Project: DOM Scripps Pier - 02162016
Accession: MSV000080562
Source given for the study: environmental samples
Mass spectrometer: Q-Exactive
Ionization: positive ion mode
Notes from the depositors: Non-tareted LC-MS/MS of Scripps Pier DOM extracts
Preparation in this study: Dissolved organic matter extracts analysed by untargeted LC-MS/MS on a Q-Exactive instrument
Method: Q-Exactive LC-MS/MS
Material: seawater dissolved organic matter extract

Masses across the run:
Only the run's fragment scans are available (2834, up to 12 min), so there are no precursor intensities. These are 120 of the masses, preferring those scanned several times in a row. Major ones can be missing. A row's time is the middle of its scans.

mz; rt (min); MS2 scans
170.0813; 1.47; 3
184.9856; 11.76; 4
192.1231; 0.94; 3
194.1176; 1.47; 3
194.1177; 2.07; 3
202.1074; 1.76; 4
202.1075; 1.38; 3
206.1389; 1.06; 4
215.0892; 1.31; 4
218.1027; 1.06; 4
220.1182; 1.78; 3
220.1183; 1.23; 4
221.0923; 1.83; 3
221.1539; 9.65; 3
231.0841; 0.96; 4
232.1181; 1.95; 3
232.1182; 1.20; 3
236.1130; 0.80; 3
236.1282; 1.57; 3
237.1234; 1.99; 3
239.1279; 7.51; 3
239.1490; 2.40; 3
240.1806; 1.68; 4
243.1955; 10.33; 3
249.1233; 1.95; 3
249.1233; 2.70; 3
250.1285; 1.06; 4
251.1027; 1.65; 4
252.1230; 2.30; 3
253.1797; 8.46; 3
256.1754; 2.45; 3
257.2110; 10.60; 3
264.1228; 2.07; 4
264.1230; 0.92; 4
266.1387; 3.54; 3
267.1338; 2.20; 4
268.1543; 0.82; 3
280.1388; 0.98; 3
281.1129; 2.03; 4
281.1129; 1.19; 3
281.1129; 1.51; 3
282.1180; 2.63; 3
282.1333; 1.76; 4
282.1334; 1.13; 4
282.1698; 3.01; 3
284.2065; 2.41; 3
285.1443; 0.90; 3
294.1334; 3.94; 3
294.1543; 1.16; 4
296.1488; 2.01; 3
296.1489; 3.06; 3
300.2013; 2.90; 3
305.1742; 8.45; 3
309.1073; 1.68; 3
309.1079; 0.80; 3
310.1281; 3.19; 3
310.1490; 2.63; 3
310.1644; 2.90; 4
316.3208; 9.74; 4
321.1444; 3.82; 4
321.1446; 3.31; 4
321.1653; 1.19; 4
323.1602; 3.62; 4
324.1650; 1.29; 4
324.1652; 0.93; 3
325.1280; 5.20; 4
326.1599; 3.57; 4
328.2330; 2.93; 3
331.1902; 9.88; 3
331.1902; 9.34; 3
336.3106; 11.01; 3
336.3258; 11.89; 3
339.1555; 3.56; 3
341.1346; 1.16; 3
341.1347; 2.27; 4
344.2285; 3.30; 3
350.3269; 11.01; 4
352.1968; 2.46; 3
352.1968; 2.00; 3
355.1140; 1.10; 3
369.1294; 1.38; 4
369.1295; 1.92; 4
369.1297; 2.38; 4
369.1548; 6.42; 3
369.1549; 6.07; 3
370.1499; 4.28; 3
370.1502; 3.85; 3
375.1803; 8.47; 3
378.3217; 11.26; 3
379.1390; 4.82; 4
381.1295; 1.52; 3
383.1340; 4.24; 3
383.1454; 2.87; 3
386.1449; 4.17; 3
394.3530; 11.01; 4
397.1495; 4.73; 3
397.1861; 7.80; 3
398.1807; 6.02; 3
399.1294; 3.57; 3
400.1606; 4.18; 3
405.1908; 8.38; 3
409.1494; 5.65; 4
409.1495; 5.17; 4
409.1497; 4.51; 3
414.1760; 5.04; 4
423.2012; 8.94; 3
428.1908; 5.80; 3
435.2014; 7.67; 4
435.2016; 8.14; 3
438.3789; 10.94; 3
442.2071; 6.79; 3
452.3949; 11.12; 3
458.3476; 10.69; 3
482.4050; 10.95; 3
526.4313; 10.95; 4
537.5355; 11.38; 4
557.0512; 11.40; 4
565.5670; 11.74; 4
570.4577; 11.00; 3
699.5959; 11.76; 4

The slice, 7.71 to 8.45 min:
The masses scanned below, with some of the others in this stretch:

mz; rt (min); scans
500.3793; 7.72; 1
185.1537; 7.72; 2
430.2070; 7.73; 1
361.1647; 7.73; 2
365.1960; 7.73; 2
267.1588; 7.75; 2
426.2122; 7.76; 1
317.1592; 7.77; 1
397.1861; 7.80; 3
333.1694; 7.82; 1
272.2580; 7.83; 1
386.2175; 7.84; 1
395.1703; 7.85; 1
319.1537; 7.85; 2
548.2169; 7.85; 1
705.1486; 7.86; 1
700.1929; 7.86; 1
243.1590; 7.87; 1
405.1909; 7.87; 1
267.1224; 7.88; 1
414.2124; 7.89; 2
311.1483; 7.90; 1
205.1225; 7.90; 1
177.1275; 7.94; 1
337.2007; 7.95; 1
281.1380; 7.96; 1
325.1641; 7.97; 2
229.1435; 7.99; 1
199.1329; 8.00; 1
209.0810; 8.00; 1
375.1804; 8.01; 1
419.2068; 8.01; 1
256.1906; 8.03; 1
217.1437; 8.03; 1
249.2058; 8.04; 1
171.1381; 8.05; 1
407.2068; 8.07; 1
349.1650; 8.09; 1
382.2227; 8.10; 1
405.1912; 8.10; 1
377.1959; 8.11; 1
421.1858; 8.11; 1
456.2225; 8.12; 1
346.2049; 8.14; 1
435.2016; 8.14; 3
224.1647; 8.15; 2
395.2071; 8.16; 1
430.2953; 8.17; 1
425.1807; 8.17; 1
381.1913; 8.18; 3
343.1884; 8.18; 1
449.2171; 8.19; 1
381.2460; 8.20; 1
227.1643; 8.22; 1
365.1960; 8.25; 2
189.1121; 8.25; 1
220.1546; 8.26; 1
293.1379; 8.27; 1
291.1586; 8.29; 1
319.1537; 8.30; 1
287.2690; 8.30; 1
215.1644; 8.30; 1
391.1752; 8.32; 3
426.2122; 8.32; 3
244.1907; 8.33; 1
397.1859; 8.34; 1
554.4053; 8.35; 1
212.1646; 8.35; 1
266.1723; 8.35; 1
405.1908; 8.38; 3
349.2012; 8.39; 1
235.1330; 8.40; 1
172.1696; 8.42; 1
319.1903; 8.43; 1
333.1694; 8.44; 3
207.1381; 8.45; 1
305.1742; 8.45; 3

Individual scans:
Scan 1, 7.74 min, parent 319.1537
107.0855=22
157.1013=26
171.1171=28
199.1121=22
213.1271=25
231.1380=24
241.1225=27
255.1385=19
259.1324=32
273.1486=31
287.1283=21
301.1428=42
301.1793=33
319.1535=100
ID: Fragment formulas: 301.1428 C18H21O4+, 273.1486 C17H21O3+, 259.1324 C16H19O3+. Ion C18H23O5+, likely [M+H]+ of C18H22O5; structure open.

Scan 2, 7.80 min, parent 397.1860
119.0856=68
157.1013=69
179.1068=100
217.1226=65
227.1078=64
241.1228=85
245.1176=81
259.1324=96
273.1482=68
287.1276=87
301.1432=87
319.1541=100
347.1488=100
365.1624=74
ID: Ion C20H29O8+, likely [M+H]+ of C20H28O8; structure open.

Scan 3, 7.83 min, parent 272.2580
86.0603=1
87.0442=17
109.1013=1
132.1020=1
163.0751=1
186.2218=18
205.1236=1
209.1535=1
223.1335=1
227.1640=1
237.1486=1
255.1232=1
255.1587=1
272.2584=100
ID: Fragments: 186.2218 C12H28N+, 132.1020 C6H14NO2+, 109.1013 C8H13+, 87.0442 C4H7O2+, 86.0603 C4H8NO+. Likely 3-carboxypropyl-decyl-dimethylazanium, CCCCCCCCCC[N+](C)(C)CCCC(=O)O or a close isomer (C16H34NO2, [M]+). Class: Fatty Acyls.

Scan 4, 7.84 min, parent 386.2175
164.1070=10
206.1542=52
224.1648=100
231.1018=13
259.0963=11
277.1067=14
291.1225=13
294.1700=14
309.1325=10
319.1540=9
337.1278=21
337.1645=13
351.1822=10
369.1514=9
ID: Ion C19H32NO7+, likely [M+H]+ of C19H31NO7; structure open.

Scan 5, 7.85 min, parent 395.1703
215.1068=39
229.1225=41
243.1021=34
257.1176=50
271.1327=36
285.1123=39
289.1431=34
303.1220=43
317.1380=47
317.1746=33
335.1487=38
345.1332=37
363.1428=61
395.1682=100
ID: Fragments: 317.1380 C18H21O5+, 303.1220 C17H19O5+, 257.1176 C16H17O3+. Ion C20H27O8+, likely [M+H]+ of C20H26O8; structure open.

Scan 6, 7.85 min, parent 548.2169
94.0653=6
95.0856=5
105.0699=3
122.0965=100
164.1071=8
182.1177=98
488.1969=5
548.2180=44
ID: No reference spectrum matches. Ranked ion formulas (unconfirmed): C24H40NO9P2+, score 0.45; C20H38NO16+, score 0.38. Fragments with one fitting formula: 164.1071 C10H14NO+, 122.0965 C8H12N+, 95.0856 C7H11+, 94.0653 C6H8N+.

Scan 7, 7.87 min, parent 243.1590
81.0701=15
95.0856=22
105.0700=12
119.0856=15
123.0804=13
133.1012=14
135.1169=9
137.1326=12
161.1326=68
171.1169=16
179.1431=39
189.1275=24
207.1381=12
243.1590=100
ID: Ion C13H23O4+, likely [M+H]+ of C13H22O4; structure open.

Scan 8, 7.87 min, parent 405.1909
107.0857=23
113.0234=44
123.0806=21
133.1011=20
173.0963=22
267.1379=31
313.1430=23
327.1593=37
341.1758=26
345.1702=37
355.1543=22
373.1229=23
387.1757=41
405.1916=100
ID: Fragment formulas: 345.1702 C20H25O5+, 341.1758 C21H25O4+, 327.1593 C20H23O4+, 267.1379 C18H19O2+, 113.0234 C5H5O3+, 107.0857 C8H11+. Ion C22H29O7+, likely [M+H]+ of C22H28O7; structure open. Class: Prenol lipids.

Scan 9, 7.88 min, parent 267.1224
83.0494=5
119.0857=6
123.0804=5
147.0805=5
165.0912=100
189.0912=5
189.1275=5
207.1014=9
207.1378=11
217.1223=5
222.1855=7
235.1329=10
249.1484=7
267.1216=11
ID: The ion is C14H19O5+.

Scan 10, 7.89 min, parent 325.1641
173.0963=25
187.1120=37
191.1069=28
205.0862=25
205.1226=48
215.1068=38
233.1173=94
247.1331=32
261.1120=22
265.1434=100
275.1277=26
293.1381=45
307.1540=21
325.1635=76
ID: Fragment formulas: 265.1434 C15H21O4+, 233.1173 C14H17O3+, 205.1226 C13H17O2+. Ion C17H25O6+, likely [M+H]+ of C17H24O6; structure open.

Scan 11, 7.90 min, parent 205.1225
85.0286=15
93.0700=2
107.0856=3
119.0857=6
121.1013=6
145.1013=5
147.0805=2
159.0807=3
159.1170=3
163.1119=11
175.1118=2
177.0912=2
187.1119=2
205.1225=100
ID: The ion is C13H17O2+.

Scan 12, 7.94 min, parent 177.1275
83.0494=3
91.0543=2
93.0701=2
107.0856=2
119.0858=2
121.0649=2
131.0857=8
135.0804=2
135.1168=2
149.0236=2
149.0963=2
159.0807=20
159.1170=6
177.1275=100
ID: Fragments: 159.1170 C12H15+, 131.0857 C10H11+, 83.0494 C5H7O+. The ion is C12H17O+.

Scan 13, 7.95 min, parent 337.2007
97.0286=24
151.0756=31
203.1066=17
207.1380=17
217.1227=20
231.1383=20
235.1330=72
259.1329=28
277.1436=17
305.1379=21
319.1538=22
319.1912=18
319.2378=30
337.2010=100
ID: The ion is C19H29O5+.

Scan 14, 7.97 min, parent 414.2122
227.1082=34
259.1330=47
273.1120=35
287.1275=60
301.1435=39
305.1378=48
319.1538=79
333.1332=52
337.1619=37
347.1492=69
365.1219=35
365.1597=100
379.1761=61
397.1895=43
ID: Ion C20H32NO8+, likely [M+NH4]+ of C20H28O8; structure open.

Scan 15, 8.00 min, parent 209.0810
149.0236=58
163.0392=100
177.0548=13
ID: The ion is C11H13O4+.

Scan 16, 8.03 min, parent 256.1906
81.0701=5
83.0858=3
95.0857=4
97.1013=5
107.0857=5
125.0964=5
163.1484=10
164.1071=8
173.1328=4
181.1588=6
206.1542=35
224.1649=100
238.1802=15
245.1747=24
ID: The ion is C14H26NO3+.

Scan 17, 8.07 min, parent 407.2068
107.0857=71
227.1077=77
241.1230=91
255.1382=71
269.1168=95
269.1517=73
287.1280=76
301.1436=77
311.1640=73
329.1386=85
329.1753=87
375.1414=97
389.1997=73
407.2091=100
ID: Ion C22H31O7+, likely [M+H]+ of C22H30O7; structure open.

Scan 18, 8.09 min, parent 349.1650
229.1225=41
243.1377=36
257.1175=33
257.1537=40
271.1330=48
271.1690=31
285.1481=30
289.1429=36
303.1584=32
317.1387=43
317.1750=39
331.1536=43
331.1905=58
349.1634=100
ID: Fragments: 331.1536 C19H23O5+, 317.1387 C18H21O5+, 289.1429 C17H21O4+, 271.1330 C17H19O3+, 257.1537 C17H21O2+, 229.1225 C15H17O2+. The ion is C19H25O6+.

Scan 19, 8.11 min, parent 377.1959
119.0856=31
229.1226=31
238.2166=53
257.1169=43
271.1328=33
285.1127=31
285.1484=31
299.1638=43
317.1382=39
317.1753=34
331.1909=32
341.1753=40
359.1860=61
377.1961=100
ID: Ion C21H29O6+, likely [M+H]+ of C21H28O6; structure open. Class: Prenol lipids.

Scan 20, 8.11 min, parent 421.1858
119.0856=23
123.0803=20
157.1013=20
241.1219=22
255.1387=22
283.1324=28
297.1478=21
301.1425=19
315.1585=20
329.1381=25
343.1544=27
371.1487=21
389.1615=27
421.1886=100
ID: Assigned ions: 343.1544 C20H23O5+, 329.1381 C19H21O5+, 283.1324 C18H19O3+. Ion C22H29O8+, likely [M+H]+ of C22H28O8; structure open.

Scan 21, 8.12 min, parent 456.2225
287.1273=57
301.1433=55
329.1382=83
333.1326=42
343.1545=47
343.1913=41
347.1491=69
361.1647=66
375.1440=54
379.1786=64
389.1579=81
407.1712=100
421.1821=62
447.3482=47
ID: Ion C22H34NO9+, likely [M+NH4]+ of C22H30O9; structure open.

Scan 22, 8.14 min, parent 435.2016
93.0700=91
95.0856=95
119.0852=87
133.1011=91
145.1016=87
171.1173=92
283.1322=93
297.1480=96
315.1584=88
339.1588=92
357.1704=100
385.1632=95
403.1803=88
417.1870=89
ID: Ion C23H31O8+, likely [M+H]+ of C23H30O8; structure open.

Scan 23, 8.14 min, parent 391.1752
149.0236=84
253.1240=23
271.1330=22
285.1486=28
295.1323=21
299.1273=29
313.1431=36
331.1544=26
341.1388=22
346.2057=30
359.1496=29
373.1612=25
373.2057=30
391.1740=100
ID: Ion C21H27O7+, likely [M+H]+ of C21H26O7; structure open.
Chance of each structure for C21H26O7 [M+H]+:
  Salvinorin B, COC(=O)C1CC(O)C(=O)C2C1(C)CCC1C(=O)OC(c3ccoc3)CC12C: 44%
  COC1=CC(O)C2CC3OC(=O)CC4C(C)=C(OC)C(=O)C(C2(C)C1=O)C34C: 15%
  COC1=CCC2CC3OC(=O)CC4(O)C(C)=C(OC)C(=O)C(C2(C)C1=O)C34C (in silico): 3%
  not listed: 38%

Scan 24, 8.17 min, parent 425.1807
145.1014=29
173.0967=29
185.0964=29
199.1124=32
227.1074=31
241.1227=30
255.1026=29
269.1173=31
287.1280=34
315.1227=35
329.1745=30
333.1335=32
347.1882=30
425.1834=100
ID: The ion is C21H29O9+.

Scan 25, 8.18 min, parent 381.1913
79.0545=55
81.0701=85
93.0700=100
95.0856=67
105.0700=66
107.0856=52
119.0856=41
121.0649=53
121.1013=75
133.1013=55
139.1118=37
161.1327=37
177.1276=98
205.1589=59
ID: Ion formula probably C20H29O7+.

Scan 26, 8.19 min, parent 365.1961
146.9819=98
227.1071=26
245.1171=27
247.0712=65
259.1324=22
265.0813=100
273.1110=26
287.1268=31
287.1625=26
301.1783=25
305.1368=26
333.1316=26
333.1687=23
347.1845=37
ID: The ion is C20H29O6+.

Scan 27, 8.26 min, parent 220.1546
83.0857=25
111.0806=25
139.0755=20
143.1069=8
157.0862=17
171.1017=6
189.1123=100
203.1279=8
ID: Fragments: 203.1279 C10H19O4+, 189.1123 C9H17O4+, 157.0862 C8H13O3+, 139.0755 C8H11O2+, 111.0806 C7H11O+, 83.0857 C6H11+. Ion C10H22NO4+, likely [M+NH4]+ of C10H18O4; structure open.
Chance of each structure for C10H18O4 [M+NH4]+:
  Dimethyl suberate, COC(=O)CCCCCCC(=O)OC: 43%
  COC(=O)CCCCCCCC(=O)O: 4%
  Sebacic acid, O=C(O)CCCCCCCCC(=O)O: 3%
  not listed: 50%

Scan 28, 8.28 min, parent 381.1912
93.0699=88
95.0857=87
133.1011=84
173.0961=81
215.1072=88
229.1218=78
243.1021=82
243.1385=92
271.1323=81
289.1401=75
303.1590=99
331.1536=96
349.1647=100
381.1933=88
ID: Assigned ions: 349.1647 C19H25O6+, 331.1536 C19H23O5+, 303.1590 C18H23O4+, 243.1385 C16H19O2+, 215.1072 C14H15O2+, 93.0699 C7H9+. Ion C20H29O7+, likely [M+H]+ of C20H28O7; structure open.

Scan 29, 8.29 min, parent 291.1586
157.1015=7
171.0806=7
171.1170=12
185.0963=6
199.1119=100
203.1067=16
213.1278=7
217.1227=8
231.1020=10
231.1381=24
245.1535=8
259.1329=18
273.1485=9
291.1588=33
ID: Fragment formulas: 259.1329 C16H19O3+, 231.1381 C15H19O2+, 231.1020 C14H15O3+, 203.1067 C13H15O2+, 199.1119 C14H15O+, 171.1170 C13H15+. The ion is C17H23O4+.

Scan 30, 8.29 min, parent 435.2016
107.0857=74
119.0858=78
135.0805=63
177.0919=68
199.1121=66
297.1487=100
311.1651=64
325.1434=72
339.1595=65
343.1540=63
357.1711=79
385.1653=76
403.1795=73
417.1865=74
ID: Assigned ions: 385.1653 C22H25O6+, 357.1711 C21H25O5+, 297.1487 C19H21O3+, 119.0858 C9H11+. Ion C23H31O8+, likely [M+H]+ of C23H30O8; structure open.

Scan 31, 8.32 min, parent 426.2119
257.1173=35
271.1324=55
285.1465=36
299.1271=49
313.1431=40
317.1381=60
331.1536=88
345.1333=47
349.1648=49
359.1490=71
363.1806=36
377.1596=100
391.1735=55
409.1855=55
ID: Ion C21H32NO8+, likely [M+NH4]+ of C21H28O8; structure open.

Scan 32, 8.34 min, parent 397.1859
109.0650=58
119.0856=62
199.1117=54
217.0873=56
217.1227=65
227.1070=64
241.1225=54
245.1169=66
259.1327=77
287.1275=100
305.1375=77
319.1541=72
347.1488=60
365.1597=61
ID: Fragments: 319.1541 C18H23O5+, 287.1275 C17H19O4+, 259.1327 C16H19O3+, 245.1169 C15H17O3+. Ion C20H29O8+, likely [M+H]+ of C20H28O8; structure open.

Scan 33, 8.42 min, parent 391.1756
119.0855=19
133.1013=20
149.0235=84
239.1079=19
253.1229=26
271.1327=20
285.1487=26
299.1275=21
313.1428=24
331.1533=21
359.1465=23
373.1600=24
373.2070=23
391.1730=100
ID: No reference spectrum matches. Ranked ion formulas (unconfirmed): C21H27O7+, score 0.89. Top candidate: [M+H]+ of C21H26O7. Assuming C21H27O7+: assigned ions: 313.1428 C19H21O4+, 285.1487 C18H21O3+, 253.1229 C17H17O2+, 149.0235 C8H5O3+.

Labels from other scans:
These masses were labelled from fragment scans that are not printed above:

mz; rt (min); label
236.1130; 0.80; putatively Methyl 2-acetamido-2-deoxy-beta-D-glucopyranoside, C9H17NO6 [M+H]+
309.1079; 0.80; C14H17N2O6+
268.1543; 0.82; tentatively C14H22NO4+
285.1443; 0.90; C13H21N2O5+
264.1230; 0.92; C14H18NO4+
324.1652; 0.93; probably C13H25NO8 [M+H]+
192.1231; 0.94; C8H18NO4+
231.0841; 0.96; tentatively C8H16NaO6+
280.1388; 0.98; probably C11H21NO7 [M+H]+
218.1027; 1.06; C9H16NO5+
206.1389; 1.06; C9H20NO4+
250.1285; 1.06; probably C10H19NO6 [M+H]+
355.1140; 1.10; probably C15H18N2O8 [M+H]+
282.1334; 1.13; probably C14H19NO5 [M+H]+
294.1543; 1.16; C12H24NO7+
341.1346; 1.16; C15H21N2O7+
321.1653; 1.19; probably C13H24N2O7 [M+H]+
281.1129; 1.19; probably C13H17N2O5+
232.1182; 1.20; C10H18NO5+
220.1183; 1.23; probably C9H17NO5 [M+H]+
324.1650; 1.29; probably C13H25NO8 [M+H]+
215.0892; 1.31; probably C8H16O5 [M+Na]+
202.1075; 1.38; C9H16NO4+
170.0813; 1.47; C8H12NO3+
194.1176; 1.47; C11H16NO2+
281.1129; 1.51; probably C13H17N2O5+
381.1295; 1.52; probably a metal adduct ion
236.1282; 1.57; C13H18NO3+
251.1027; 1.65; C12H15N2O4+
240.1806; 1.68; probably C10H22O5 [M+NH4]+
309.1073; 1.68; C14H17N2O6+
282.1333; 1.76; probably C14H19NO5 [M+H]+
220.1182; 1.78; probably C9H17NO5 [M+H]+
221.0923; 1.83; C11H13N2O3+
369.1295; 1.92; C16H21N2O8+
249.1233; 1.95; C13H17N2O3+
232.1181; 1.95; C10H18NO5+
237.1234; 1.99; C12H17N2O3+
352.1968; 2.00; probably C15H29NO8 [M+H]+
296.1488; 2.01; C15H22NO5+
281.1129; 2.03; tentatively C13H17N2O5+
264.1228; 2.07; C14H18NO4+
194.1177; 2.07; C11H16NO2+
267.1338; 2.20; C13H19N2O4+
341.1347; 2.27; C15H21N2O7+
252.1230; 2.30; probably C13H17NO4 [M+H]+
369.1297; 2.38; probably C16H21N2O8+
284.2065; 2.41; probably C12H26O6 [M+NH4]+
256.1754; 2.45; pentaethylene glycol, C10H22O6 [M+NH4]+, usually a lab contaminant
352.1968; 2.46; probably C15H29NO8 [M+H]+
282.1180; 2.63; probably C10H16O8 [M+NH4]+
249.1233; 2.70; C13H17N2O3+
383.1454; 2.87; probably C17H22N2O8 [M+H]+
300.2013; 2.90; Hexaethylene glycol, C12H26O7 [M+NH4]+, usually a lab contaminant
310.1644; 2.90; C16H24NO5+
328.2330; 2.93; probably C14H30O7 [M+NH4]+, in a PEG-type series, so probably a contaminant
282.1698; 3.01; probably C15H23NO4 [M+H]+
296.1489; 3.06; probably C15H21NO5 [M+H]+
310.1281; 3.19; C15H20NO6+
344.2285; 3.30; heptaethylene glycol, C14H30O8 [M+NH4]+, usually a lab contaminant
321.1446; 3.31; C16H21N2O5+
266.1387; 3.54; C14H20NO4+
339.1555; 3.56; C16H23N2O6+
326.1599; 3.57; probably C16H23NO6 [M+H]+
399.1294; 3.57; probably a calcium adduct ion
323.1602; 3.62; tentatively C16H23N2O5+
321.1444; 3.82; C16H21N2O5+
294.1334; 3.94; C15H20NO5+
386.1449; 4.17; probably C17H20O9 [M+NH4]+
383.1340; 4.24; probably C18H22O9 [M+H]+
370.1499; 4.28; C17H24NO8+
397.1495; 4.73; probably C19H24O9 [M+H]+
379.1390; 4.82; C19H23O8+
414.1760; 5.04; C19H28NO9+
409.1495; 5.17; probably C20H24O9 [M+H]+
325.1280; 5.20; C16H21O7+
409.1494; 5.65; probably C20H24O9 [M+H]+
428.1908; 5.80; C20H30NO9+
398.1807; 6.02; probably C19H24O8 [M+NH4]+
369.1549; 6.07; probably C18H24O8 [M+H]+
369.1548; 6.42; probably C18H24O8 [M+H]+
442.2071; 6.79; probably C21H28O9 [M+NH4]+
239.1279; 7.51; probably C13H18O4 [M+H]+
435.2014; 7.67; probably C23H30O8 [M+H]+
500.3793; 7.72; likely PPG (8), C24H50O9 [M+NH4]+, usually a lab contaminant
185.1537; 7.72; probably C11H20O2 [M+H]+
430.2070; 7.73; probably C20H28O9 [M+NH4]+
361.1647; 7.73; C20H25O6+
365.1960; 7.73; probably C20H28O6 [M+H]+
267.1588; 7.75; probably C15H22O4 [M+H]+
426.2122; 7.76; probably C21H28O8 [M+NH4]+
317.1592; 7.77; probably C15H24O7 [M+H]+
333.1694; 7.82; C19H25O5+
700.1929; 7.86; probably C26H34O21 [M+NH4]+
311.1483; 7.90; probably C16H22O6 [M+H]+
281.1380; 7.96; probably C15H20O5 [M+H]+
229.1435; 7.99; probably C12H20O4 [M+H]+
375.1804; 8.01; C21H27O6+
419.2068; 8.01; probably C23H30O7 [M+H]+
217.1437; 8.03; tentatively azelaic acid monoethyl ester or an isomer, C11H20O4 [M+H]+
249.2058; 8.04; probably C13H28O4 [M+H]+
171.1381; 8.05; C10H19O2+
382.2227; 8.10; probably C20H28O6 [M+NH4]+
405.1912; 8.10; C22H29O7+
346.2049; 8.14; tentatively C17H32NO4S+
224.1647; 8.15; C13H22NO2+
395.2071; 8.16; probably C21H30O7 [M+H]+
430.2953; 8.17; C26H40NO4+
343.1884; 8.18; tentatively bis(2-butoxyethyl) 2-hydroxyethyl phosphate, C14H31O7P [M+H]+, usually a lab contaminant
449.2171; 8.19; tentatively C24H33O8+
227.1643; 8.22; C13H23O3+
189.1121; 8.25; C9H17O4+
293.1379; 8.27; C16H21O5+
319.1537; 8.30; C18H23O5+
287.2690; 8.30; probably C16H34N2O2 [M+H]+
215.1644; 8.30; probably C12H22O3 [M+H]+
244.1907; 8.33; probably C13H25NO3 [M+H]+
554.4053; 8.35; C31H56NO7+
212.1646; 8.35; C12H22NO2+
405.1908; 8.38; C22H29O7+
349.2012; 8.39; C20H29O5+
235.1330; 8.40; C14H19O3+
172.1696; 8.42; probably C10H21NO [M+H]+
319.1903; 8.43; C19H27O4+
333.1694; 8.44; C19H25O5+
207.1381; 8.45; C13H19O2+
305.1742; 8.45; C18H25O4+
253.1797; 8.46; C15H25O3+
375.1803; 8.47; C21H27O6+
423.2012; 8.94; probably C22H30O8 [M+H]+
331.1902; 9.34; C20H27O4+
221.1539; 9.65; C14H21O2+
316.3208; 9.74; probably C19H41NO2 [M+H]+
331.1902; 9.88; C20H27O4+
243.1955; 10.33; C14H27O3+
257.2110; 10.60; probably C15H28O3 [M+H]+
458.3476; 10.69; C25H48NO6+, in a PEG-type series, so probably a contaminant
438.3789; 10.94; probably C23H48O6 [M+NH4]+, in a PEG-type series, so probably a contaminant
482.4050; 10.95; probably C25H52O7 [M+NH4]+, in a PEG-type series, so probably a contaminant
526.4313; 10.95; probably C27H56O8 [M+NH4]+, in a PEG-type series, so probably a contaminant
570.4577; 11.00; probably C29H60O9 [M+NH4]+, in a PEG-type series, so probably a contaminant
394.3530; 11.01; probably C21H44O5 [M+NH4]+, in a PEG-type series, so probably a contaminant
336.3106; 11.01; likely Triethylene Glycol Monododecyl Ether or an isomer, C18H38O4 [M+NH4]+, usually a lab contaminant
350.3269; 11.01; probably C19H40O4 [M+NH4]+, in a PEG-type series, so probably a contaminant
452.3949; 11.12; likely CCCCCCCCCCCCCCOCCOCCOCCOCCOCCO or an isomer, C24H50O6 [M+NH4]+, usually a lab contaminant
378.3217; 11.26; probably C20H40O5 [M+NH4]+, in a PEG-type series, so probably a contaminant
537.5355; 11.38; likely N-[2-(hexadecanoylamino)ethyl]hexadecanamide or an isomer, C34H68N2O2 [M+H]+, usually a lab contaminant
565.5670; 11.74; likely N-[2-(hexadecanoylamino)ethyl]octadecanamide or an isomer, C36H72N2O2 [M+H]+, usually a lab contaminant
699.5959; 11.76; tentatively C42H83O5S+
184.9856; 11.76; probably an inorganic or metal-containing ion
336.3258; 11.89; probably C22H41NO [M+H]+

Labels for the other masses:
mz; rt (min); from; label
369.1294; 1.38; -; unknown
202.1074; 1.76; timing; probably [M+H-H2O]+ of the molecule that gives 220.1182 (C9H17NO5)
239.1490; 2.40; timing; probably [M+H]+ of the molecule that gives 256.1754 (pentaethylene glycol), usually a lab contaminant
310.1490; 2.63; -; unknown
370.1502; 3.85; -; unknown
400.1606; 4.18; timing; probably [M+NH4]+ of the molecule that gives 383.1340 (C18H22O9)
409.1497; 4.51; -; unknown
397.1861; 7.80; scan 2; probably C20H28O8 [M+H]+
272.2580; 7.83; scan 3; likely 3-carboxypropyl-decyl-dimethylazanium or an isomer, C16H34NO2 [M]+, usually a lab contaminant
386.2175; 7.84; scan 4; probably C19H31NO7 [M+H]+
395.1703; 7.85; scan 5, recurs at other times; probably C20H26O8 [M+H]+ (perhaps background, or a peak's tail)
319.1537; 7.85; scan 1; probably C18H22O5 [M+H]+
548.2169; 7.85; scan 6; unknown
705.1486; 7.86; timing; probably [M+Na]+ of the molecule that gives 700.1929 (C26H34O21)
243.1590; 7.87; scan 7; probably C13H22O4 [M+H]+
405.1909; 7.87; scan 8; probably C22H28O7 [M+H]+
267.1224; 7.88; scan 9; C14H19O5+
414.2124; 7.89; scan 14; probably C20H28O8 [M+NH4]+
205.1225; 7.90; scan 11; C13H17O2+
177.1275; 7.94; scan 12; probably C12H17O+
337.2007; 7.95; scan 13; C19H29O5+
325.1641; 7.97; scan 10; probably C17H24O6 [M+H]+
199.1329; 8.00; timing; probably [M+H-H2O]+ of the molecule that gives 217.1437 (tentatively azelaic acid monoethyl ester or an isomer)
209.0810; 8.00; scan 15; C11H13O4+
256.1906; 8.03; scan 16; C14H26NO3+
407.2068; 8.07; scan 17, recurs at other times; probably C22H30O7 [M+H]+ (perhaps background, or a peak's tail)
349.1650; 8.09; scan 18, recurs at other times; C19H25O6+ (perhaps background, or a peak's tail)
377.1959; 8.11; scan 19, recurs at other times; probably C21H28O6 [M+H]+ (perhaps background, or a peak's tail)
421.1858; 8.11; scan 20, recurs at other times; probably C22H28O8 [M+H]+ (perhaps background, or a peak's tail)
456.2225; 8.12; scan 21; probably C22H30O9 [M+NH4]+
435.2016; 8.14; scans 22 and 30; probably C23H30O8 [M+H]+
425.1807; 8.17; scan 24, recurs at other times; C21H29O9+ (perhaps background, or a peak's tail)
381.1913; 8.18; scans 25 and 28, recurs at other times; probably C20H28O7 [M+H]+ (perhaps background, or a peak's tail)
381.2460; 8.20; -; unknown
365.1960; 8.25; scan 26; probably C20H29O6+
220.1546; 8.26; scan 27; probably C10H18O4 [M+NH4]+
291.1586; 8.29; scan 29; C17H23O4+
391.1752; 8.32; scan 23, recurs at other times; probably C21H26O7 [M+H]+ (perhaps background, or a peak's tail)
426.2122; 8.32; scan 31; probably C21H28O8 [M+NH4]+
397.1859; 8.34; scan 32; probably C20H28O8 [M+H]+
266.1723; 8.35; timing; probably [M+Na]+ of the molecule that gives 244.1907 (C13H25NO3)
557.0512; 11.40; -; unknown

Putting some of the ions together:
- At 1.78 min, 2 masses probably come from one molecule, C9H17NO5: 220.1182 [M+H]+ and 202.1074 [M+H-H2O]+.
- At 2.45 min, 2 masses probably come from one molecule, pentaethylene glycol (C10H22O6), usually a lab contaminant: 256.1754 [M+NH4]+ and 239.1490 [M+H]+.
- At 4.24 min, 2 masses probably come from one molecule, C18H22O9: 383.1340 [M+H]+ and 400.1606 [M+NH4]+.
- At 7.86 min, 2 masses probably come from one molecule, C26H34O21: 700.1929 [M+NH4]+ and 705.1486 [M+Na]+.
- At 8.03 min, 2 masses probably come from one molecule, tentatively azelaic acid monoethyl ester or an isomer (C11H20O4): 217.1437 [M+H]+ and 199.1329 [M+H-H2O]+.
- At 8.33 min, 2 masses probably come from one molecule, C13H25NO3: 244.1907 [M+H]+ and 266.1723 [M+Na]+.